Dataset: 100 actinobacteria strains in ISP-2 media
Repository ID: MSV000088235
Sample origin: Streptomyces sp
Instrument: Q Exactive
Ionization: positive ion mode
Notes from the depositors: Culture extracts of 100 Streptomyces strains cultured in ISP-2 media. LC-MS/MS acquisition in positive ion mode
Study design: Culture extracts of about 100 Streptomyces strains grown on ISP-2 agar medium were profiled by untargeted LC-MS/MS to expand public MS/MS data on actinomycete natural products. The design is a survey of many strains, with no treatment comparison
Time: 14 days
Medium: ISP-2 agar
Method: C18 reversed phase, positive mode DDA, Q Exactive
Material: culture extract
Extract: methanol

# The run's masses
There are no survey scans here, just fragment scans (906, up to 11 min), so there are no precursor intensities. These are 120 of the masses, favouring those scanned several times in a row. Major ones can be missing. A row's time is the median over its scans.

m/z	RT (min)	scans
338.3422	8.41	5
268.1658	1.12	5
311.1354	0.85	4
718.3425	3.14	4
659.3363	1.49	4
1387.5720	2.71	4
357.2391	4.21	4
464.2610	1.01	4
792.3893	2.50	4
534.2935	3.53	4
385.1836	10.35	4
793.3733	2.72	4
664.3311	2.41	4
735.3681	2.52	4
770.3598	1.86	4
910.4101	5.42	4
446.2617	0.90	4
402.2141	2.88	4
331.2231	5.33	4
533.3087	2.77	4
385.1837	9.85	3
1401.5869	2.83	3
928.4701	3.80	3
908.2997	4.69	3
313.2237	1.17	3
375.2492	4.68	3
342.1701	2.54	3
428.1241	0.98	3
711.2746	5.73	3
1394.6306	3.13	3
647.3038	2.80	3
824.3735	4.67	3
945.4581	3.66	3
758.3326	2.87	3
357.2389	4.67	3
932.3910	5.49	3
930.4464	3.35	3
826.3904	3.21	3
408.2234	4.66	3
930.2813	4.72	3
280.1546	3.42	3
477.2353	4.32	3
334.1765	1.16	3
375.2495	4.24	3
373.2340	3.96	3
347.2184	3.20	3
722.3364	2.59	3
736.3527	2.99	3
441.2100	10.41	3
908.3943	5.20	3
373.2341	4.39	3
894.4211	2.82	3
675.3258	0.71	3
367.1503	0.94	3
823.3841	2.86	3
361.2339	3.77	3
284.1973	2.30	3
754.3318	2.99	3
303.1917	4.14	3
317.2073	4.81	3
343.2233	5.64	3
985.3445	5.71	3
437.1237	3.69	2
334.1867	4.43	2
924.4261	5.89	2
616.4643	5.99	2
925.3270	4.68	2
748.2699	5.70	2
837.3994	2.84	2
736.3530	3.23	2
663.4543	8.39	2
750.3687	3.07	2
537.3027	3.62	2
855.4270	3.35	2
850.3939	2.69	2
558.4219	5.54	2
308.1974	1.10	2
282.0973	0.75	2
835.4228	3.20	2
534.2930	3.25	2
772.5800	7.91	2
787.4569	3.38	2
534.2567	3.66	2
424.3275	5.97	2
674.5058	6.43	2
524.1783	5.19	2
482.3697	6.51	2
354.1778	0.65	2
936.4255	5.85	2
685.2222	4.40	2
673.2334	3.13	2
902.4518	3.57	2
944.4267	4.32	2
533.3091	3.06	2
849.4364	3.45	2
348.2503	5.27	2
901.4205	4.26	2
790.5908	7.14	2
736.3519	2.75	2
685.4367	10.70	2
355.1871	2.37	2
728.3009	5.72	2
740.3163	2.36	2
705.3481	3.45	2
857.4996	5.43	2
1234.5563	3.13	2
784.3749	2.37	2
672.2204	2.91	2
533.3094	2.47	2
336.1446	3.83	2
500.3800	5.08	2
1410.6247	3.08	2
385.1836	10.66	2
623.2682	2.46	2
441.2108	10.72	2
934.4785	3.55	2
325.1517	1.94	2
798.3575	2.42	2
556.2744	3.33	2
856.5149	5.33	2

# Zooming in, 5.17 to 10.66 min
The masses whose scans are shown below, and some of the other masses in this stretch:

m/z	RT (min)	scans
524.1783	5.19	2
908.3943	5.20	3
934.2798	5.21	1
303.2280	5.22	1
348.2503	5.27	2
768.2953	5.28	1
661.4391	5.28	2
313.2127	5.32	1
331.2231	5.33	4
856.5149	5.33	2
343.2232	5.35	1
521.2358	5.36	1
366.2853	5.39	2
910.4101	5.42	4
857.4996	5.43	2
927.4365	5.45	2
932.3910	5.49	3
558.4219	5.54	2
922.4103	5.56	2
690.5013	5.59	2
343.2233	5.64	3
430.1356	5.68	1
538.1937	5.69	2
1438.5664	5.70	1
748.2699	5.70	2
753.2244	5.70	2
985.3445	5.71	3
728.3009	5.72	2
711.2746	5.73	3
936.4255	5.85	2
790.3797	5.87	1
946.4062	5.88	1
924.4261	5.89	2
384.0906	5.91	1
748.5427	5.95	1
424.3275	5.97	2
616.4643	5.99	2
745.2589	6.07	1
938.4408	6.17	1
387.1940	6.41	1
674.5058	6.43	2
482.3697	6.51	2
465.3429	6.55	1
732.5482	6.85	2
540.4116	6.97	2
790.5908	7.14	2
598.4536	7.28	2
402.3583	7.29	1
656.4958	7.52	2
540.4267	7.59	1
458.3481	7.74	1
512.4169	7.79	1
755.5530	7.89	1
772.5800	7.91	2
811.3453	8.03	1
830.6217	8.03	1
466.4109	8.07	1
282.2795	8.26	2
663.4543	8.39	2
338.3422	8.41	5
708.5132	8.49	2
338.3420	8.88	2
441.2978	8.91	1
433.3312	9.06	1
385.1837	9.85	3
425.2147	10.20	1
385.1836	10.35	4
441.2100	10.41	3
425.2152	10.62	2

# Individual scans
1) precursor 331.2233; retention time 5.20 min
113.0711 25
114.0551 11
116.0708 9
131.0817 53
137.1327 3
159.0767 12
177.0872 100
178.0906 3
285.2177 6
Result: Tentative composition C16H31N2O5+. Class: Carboxylic acids and derivatives.
Assigned peaks:
285.2177 C15H29N2O3+ (loss of CH2O2)
177.0872 C6H13N2O4+
159.0767 C6H11N2O3+
131.0817 C5H11N2O2+
116.0708 C5H10NO2+
114.0551 C5H8NO2+
113.0711 C5H9N2O+

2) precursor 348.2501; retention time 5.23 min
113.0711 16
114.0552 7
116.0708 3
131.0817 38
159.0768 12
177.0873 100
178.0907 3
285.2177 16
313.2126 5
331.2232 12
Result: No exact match. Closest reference: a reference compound, CCCCCCCCCC(=O)NC(CCCNC(N)=O)C(=O)O ([M+H]+ 330.2387), shifted by +18.0106 (+H2O). Ion formula C16H34N3O5+. The formula is firmer than the structure.
Assigned peaks:
331.2232 C16H31N2O5+ (loss of NH3)
313.2126 C16H29N2O4+ (loss of H2O + NH3)
177.0873 C6H13N2O4+
159.0768 C6H11N2O3+
131.0817 C5H11N2O2+
116.0708 C5H10NO2+
114.0552 C5H8NO2+
113.0711 C5H9N2O+

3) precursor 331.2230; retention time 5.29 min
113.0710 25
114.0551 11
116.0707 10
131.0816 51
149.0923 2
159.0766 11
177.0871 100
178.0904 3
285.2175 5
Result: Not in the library, but it fragments like a known compound (CCCCCCCCCC(=O)NC(CCO)C(=O)O) offset by +57.0215 = +C2H3NO. Likely C16H30N2O5, observed as [M+H]+. Treat the relationship as a lead only.
Assigned peaks:
285.2175 C15H29N2O3+ (loss of CH2O2)
177.0871 C6H13N2O4+
159.0766 C6H11N2O3+
131.0816 C5H11N2O2+
113.0710 C5H9N2O+

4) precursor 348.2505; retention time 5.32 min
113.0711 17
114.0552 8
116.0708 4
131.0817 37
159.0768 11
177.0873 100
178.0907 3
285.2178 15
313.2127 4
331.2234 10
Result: Appears at about the same time as scan 3, and together they fit one molecule, C16H30N2O5, as [M+H]+ there and [M+NH4]+ here. So this ion is probably C16H34N3O5+.
Assigned peaks:
331.2234 C16H31N2O5+ (loss of NH3)
313.2127 C16H29N2O4+ (loss of H2O + NH3)
177.0873 C6H13N2O4+
159.0768 C6H11N2O3+
131.0817 C5H11N2O2+
116.0708 C5H10NO2+
114.0552 C5H8NO2+
113.0711 C5H9N2O+

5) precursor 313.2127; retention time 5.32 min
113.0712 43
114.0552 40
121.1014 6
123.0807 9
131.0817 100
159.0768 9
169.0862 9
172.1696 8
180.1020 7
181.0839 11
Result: Comes out with scan 3, and together they fit one molecule, C16H30N2O5, as [M+H]+ there and [M+H-H2O]+ here. The ion is then C16H29N2O4+.
Assigned peaks:
180.1020 C10H14NO2+
172.1696 C10H22NO+
169.0862 C9H13O3+
159.0768 C6H11N2O3+
131.0817 C5H11N2O2+
123.0807 C8H11O+
121.1014 C9H13+
114.0552 C5H8NO2+
113.0712 C5H9N2O+

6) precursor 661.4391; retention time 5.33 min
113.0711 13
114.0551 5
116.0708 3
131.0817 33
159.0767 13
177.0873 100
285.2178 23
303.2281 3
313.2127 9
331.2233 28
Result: Comes out with scan 3, and together they fit one molecule, C16H30N2O5, as [M+H]+ there and [2M+H]+ here. Going by this scan only: Low-mass fragments fit 131.0817 C5H11N2O2+, 114.0551 C5H8NO2+, 113.0711 C5H9N2O+.

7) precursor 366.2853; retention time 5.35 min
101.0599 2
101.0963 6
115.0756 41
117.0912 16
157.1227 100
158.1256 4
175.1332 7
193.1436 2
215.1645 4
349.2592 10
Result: C18H40NO6+; most likely C18H36O6 as [M+NH4]+. No structure assigned.
Candidates for C18H36O6 [M+NH4]+, with the chance of each:
1,5,9,13,17,21-hexaoxacyclotetracosane, C1COCCCOCCCOCCCOCCCOCCCOC1: 0.08
CC1COC(C)COC(C)COC(C)COC(C)COC(C)CO1: 0.08
none of these: 0.84
Assigned peaks:
349.2592 C18H37O6+ (loss of NH3)
175.1332 C9H19O3+
157.1227 C9H17O2+
117.0912 C6H13O2+
115.0756 C6H11O2+
101.0963 C6H13O+

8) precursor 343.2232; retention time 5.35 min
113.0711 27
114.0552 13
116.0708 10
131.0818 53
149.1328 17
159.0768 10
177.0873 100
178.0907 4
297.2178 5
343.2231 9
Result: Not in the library, but it fragments like FA 11:1 amide of glutamic acid offset by +29.0265 = +CH3N. So [M+H]+ of C17H30N2O5. The formula is firmer than the structure.
Assigned peaks:
343.2231 C17H31N2O5+ (precursor)
297.2178 C16H29N2O3+ (loss of CH2O2)
177.0873 C6H13N2O4+
159.0768 C6H11N2O3+
149.1328 C11H17+
131.0818 C5H11N2O2+
114.0552 C5H8NO2+
113.0711 C5H9N2O+

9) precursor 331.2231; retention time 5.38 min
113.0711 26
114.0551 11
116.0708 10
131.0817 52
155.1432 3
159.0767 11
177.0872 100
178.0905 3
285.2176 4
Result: Tentative composition C16H31N2O5+. Class: Carboxylic acids and derivatives.
Assigned peaks:
285.2176 C15H29N2O3+ (loss of CH2O2)
177.0872 C6H13N2O4+
159.0767 C6H11N2O3+
131.0817 C5H11N2O2+
116.0708 C5H10NO2+
114.0551 C5H8NO2+
113.0711 C5H9N2O+

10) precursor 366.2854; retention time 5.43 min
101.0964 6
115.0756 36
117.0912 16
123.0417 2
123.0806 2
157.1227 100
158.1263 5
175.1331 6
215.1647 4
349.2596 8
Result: C18H40NO6+; most likely C18H36O6 as [M+NH4]+. No structure assigned.
Candidates for C18H36O6 [M+NH4]+, with the chance of each:
1,5,9,13,17,21-hexaoxacyclotetracosane, C1COCCCOCCCOCCCOCCCOCCCOC1: 0.08
CC1COC(C)COC(C)COC(C)COC(C)COC(C)CO1: 0.08
none of these: 0.84
Assigned peaks:
349.2596 C18H37O6+ (loss of NH3)
175.1331 C9H19O3+
157.1227 C9H17O2+
117.0912 C6H13O2+
115.0756 C6H11O2+
101.0964 C6H13O+

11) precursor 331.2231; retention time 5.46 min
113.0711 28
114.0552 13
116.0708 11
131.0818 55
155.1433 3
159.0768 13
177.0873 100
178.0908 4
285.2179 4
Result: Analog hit: a known compound | CCCCCCCCCC(=O)NC(CCO)C(=O)O | [M+H]+ | delta +57.0215 | +C2H3NO. That gives C16H30N2O5 ([M+H]+). The formula is firmer than the structure.
Assigned peaks:
285.2179 C15H29N2O3+ (loss of CH2O2)
177.0873 C6H13N2O4+
159.0768 C6H11N2O3+
155.1433 C10H19O+
131.0818 C5H11N2O2+
113.0711 C5H9N2O+

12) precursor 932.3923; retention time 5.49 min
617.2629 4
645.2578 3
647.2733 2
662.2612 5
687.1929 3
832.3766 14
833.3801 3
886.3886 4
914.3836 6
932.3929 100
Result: Tentative composition C46H55N9NaO11+.
Assigned peaks:
932.3929 C46H55N9NaO11+ (precursor)
914.3836 C46H53N9NaO10+ (loss of H2O)
886.3886 C45H53N9NaO9+ (loss of CH2O2)

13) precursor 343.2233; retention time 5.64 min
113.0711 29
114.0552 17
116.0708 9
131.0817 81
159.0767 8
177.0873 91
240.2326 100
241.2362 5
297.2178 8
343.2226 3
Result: C17H31N2O5+; most likely C17H30N2O5 as [M+H]+. No structure assigned. Class: Carboxylic acids and derivatives.
Assigned peaks:
343.2226 C17H31N2O5+ (precursor)
297.2178 C16H29N2O3+ (loss of CH2O2)
240.2326 C15H30NO+
177.0873 C6H13N2O4+
159.0767 C6H11N2O3+
131.0817 C5H11N2O2+
116.0708 C5H10NO2+
114.0552 C5H8NO2+
113.0711 C5H9N2O+

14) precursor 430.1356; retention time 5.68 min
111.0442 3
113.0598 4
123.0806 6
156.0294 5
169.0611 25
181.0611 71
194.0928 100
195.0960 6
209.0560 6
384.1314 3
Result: Low-mass fragments fit 123.0806 C8H11O+.

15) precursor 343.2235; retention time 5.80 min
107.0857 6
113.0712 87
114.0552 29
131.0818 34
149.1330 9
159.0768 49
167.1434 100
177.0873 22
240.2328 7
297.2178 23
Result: C17H31N2O5+; most likely C17H30N2O5 as [M+H]+. No structure assigned.
Assigned peaks:
297.2178 C16H29N2O3+ (loss of CH2O2)
240.2328 C15H30NO+
177.0873 C6H13N2O4+
167.1434 C11H19O+
159.0768 C6H11N2O3+
149.1330 C11H17+
131.0818 C5H11N2O2+
114.0552 C5H8NO2+
113.0712 C5H9N2O+
107.0857 C8H11+

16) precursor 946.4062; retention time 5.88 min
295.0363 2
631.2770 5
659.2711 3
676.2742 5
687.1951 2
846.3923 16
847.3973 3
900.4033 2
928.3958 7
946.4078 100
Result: Neutral losses: H2O to 928.3958, CH2O2 to 900.4033.

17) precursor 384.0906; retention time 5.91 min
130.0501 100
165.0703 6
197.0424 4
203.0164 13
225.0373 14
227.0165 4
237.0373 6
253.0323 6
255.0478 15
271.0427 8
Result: Tentative formulas, best first: C20H18NO5S+, score 0.75. The first would be C20H17NO5S as [M+H]+. Assuming C20H18NO5S+: fragment formulas: 271.0427 C15H11O3S+, 255.0478 C15H11O2S+, 253.0323 C15H9O2S+, 237.0373 C15H9OS+, 225.0373 C14H9OS+, 203.0164 C11H7O2S+, 165.0703 C13H9+, 130.0501 C5H8NO3+. Neutral losses: C5H7NO3 to 255.0478.

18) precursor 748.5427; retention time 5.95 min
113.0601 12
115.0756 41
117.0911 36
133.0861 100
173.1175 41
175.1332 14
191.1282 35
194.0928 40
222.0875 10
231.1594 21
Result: Low-mass fragments fit 173.1175 C9H17O3+, 133.0861 C6H13O3+, 117.0911 C6H13O2+, 115.0756 C6H11O2+, 113.0601 C6H9O2+.

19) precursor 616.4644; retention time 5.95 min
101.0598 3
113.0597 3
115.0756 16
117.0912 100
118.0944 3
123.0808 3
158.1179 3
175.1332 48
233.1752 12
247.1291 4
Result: [M+NH4]+ of C30H62O11: PPG (10), CC(O)COC(C)COC(C)COC(C)COC(C)COC(C)COC(C)COC(C)COC(C)COC(C)CO, or an isomer much like it. Class: Organooxygen compounds.
Candidates for C30H62O11 [M+NH4]+, with the chance of each:
PPG (10), CC(O)COC(C)COC(C)COC(C)COC(C)COC(C)COC(C)COC(C)COC(C)COC(C)CO: 0.47
CC(O)COC(C)COC(C)COC(C)COC(C)COCC(C)OCC(C)OCC(C)OCC(C)OCC(C)O: 0.10
none of these: 0.43
Assigned peaks:
233.1752 C12H25O4+
175.1332 C9H19O3+
117.0912 C6H13O2+
115.0756 C6H11O2+

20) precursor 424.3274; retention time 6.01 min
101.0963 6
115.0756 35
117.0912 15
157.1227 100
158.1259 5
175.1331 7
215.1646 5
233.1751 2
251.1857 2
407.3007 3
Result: C21H46NO7+; most likely C21H42O7 as [M+NH4]+. No structure assigned. Class: Organooxygen compounds.
Candidates for C21H42O7 [M+NH4]+, with the chance of each:
C=CCOCC(C)OCC(C)OCC(C)OCC(C)OCC(C)OCC(C)O: 0.46
none of these: 0.54
Assigned peaks:
215.1646 C12H23O3+
175.1331 C9H19O3+
157.1227 C9H17O2+
117.0912 C6H13O2+
115.0756 C6H11O2+
101.0963 C6H13O+

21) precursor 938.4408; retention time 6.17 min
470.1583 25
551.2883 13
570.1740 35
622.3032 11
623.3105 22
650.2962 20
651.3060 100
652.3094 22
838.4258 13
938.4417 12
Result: Tentative composition C48H60N9O11+.
Assigned peaks:
938.4417 C48H60N9O11+ (precursor)
838.4258 C44H56N9O8+

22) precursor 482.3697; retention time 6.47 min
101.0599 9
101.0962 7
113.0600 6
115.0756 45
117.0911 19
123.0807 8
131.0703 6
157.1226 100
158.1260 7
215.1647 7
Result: C24H52NO8+; most likely C24H48O8 as [M+NH4]+. No structure assigned. Class: Organooxygen compounds.
Candidates for C24H48O8 [M+NH4]+, with the chance of each:
C=CCOCC(C)OCC(C)OCC(C)OCC(C)OCC(C)OCC(C)OCC(C)O (in silico): 0.17
none of these: 0.83
Assigned peaks:
215.1647 C12H23O3+
157.1226 C9H17O2+
131.0703 C6H11O3+
123.0807 C8H11O+
117.0911 C6H13O2+
115.0756 C6H11O2+
113.0600 C6H9O2+
101.0962 C6H13O+
101.0599 C5H9O2+

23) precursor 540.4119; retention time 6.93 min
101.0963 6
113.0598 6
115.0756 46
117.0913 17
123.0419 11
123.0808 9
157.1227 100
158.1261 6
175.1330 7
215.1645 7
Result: C27H58NO9+; most likely C27H54O9 as [M+NH4]+. No structure assigned. Class: Organooxygen compounds.
Candidates for C27H54O9 [M+NH4]+, with the chance of each:
C=CCOCC(C)OCC(C)OCC(C)OCC(C)OCC(C)OCC(C)OCC(C)OCC(C)O (in silico): 0.14
C=CCOC(C)COC(C)COC(C)COC(C)COC(C)COC(C)COC(C)COC(C)CO (in silico): 0.04
none of these: 0.82
Assigned peaks:
215.1645 C12H23O3+
175.1330 C9H19O3+
157.1227 C9H17O2+
123.0808 C8H11O+
117.0913 C6H13O2+
115.0756 C6H11O2+
113.0598 C6H9O2+
101.0963 C6H13O+

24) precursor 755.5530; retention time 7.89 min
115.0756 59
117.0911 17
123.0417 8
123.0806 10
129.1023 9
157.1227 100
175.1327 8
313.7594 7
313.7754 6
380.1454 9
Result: Tentative composition C39H79O13+.
Candidates, with the chance of each:
C=CCOC(C)COC(C)COC(C)COC(C)COC(C)COC(C)COC(C)COC(C)COC(C)COC(C)COC(C)COC(C)CO as [M+H]+ (in silico): 0.07
C=CCOCC(C)OCC(C)OCC(C)OCC(C)OCC(C)OCC(C)OCC(C)OCC(C)OCC(C)OCC(C)OCC(C)OCC(C)O as [M+H]+ (in silico): 0.06
CC(O)COC(C)COC(C)COC(C)COC(C)COC(C)COC(C)COC(C)COC(C)COC(C)COC(C)COC(C)COC(C)CO as [M+H-H2O]+: 0.04
none of these: 0.83
Assigned peaks:
175.1327 C9H19O3+
157.1227 C9H17O2+
123.0806 C8H11O+
117.0911 C6H13O2+
115.0756 C6H11O2+

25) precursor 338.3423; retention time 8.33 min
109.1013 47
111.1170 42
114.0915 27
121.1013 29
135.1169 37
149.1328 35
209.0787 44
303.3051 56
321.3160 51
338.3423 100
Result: Tentative: FA 22:1 amide (C22H43NO, [M+H]+). (fatty acid amide).
Assigned peaks:
338.3423 C22H44NO+ (precursor)
321.3160 C22H41O+ (loss of NH3)
303.3051 C22H39+ (loss of H2O + NH3)
149.1328 C11H17+
135.1169 C10H15+
121.1013 C9H13+
114.0915 C6H12NO+
111.1170 C8H15+
109.1013 C8H13+

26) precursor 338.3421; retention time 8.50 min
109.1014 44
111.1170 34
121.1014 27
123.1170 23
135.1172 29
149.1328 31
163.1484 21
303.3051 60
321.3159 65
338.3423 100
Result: Level 3: C22H43NO | [M+H]+ | FA 22:1 amide or isomer. The chain is known only by its carbons and double bonds. (fatty acid amide).
Assigned peaks:
338.3423 C22H44NO+ (precursor)
321.3159 C22H41O+ (loss of NH3)
303.3051 C22H39+ (loss of H2O + NH3)
163.1484 C12H19+
149.1328 C11H17+
135.1172 C10H15+
123.1170 C9H15+
121.1014 C9H13+
111.1170 C8H15+
109.1014 C8H13+

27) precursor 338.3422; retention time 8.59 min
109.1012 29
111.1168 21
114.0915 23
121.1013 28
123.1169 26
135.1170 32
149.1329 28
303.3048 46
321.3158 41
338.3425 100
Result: C22H43NO, [M+H]+: FA 22:1 amide or an isomer (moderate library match). Belongs to fatty acid amide.
Assigned peaks:
338.3425 C22H44NO+ (precursor)
321.3158 C22H41O+ (loss of NH3)
303.3048 C22H39+ (loss of H2O + NH3)
149.1329 C11H17+
135.1170 C10H15+
123.1169 C9H15+
121.1013 C9H13+
114.0915 C6H12NO+
111.1168 C8H15+
109.1012 C8H13+

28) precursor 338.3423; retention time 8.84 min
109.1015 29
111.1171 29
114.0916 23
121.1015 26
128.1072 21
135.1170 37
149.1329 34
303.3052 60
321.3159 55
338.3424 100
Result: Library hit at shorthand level: FA 22:1 amide | C22H43NO | [M+H]+. The chain is known only by its carbons and double bonds. Compound class: fatty acid amide.
Assigned peaks:
338.3424 C22H44NO+ (precursor)
321.3159 C22H41O+ (loss of NH3)
303.3052 C22H39+ (loss of H2O + NH3)
149.1329 C11H17+
135.1170 C10H15+
128.1072 C7H14NO+
121.1015 C9H13+
114.0916 C6H12NO+
111.1171 C8H15+
109.1015 C8H13+

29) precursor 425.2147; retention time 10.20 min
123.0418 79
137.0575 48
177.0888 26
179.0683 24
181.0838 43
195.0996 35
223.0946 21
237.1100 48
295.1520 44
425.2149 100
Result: C20H34NaO8+; most likely C20H34O8 as [M+Na]+. No structure assigned.
Assigned peaks:
425.2149 C20H34NaO8+ (precursor)
295.1520 C14H24NaO5+
237.1100 C11H18NaO4+
223.0946 C10H16NaO4+
195.0996 C9H16NaO3+
181.0838 C8H14NaO3+
179.0683 C8H12NaO3+
177.0888 C9H14NaO2+
137.0575 C6H10NaO2+
123.0418 C5H8NaO2+

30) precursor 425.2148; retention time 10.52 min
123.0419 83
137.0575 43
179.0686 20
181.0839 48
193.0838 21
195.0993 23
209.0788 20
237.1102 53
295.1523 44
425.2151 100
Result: C20H34NaO8+; most likely C20H34O8 as [M+Na]+. No structure assigned.
Assigned peaks:
425.2151 C20H34NaO8+ (precursor)
295.1523 C14H24NaO5+
237.1102 C11H18NaO4+
209.0788 C9H14NaO4+
195.0993 C9H16NaO3+
193.0838 C9H14NaO3+
181.0839 C8H14NaO3+
179.0686 C8H12NaO3+
137.0575 C6H10NaO2+
123.0419 C5H8NaO2+

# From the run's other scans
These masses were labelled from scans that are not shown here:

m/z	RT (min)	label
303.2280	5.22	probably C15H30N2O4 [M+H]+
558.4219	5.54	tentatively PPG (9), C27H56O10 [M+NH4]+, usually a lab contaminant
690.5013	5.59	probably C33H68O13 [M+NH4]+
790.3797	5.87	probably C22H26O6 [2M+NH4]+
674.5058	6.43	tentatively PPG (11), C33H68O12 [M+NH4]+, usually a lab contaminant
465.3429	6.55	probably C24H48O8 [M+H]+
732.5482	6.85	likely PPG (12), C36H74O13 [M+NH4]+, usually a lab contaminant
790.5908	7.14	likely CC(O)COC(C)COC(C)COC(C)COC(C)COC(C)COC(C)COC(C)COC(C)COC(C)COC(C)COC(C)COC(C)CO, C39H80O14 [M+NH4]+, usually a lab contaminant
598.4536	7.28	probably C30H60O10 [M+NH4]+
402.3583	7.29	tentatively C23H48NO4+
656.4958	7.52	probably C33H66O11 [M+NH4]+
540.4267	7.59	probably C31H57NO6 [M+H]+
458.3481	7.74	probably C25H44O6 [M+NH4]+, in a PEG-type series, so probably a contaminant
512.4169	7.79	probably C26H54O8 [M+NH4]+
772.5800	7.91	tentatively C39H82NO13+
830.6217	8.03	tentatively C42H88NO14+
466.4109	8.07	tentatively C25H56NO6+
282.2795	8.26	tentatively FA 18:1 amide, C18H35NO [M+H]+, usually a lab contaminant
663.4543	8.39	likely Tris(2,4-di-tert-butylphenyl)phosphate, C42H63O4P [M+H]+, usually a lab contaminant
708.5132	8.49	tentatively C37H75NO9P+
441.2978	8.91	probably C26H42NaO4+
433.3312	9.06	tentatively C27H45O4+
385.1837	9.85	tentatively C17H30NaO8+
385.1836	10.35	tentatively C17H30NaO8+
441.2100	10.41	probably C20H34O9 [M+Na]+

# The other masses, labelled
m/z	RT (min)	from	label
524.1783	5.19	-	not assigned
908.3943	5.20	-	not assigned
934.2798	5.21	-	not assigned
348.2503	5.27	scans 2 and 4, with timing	probably [M+NH4]+ of the molecule that gives 331.2231 (C16H30N2O5)
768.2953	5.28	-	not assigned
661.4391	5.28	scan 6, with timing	probably [2M+H]+ of the molecule that gives 331.2231 (C16H30N2O5)
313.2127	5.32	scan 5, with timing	probably [M+H-H2O]+ of the molecule that gives 331.2231 (C16H30N2O5)
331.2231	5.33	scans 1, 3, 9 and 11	probably C16H30N2O5 [M+H]+
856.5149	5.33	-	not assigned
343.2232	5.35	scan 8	probably C17H30N2O5 [M+H]+
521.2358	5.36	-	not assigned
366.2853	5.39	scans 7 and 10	probably C18H36O6 [M+NH4]+
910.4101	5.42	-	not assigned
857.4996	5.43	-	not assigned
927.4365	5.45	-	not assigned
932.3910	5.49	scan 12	tentatively C46H55N9NaO11+
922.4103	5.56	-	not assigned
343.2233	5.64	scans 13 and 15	probably C17H30N2O5 [M+H]+
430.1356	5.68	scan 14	not assigned
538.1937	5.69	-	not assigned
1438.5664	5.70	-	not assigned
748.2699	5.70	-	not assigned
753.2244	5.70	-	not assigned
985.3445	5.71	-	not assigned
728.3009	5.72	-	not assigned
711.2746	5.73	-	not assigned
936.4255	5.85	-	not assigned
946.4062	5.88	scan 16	not assigned
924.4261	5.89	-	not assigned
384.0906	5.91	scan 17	not assigned
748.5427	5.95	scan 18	not assigned
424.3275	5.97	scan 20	probably C21H42O7 [M+NH4]+
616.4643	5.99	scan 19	PPG (10) or an isomer, C30H62O11 [M+NH4]+, usually a lab contaminant
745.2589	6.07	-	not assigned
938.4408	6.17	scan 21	tentatively C48H60N9O11+
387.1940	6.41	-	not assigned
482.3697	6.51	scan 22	probably C24H48O8 [M+NH4]+
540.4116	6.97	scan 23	probably C27H54O9 [M+NH4]+
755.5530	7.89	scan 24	tentatively C39H79O13+
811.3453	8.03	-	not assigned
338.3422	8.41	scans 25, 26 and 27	tentatively FA 22:1 amide or an isomer, C22H43NO [M+H]+, usually a lab contaminant
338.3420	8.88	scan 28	putatively FA 22:1 amide, C22H43NO [M+H]+, usually a lab contaminant
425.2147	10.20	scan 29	probably C20H34O8 [M+Na]+
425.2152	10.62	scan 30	probably C20H34O8 [M+Na]+

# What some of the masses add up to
- At 5.33 min, 4 masses probably come from one molecule, C16H30N2O5: 331.2231 [M+H]+, 348.2503 [M+NH4]+, 313.2127 [M+H-H2O]+ and 661.4391 [2M+H]+.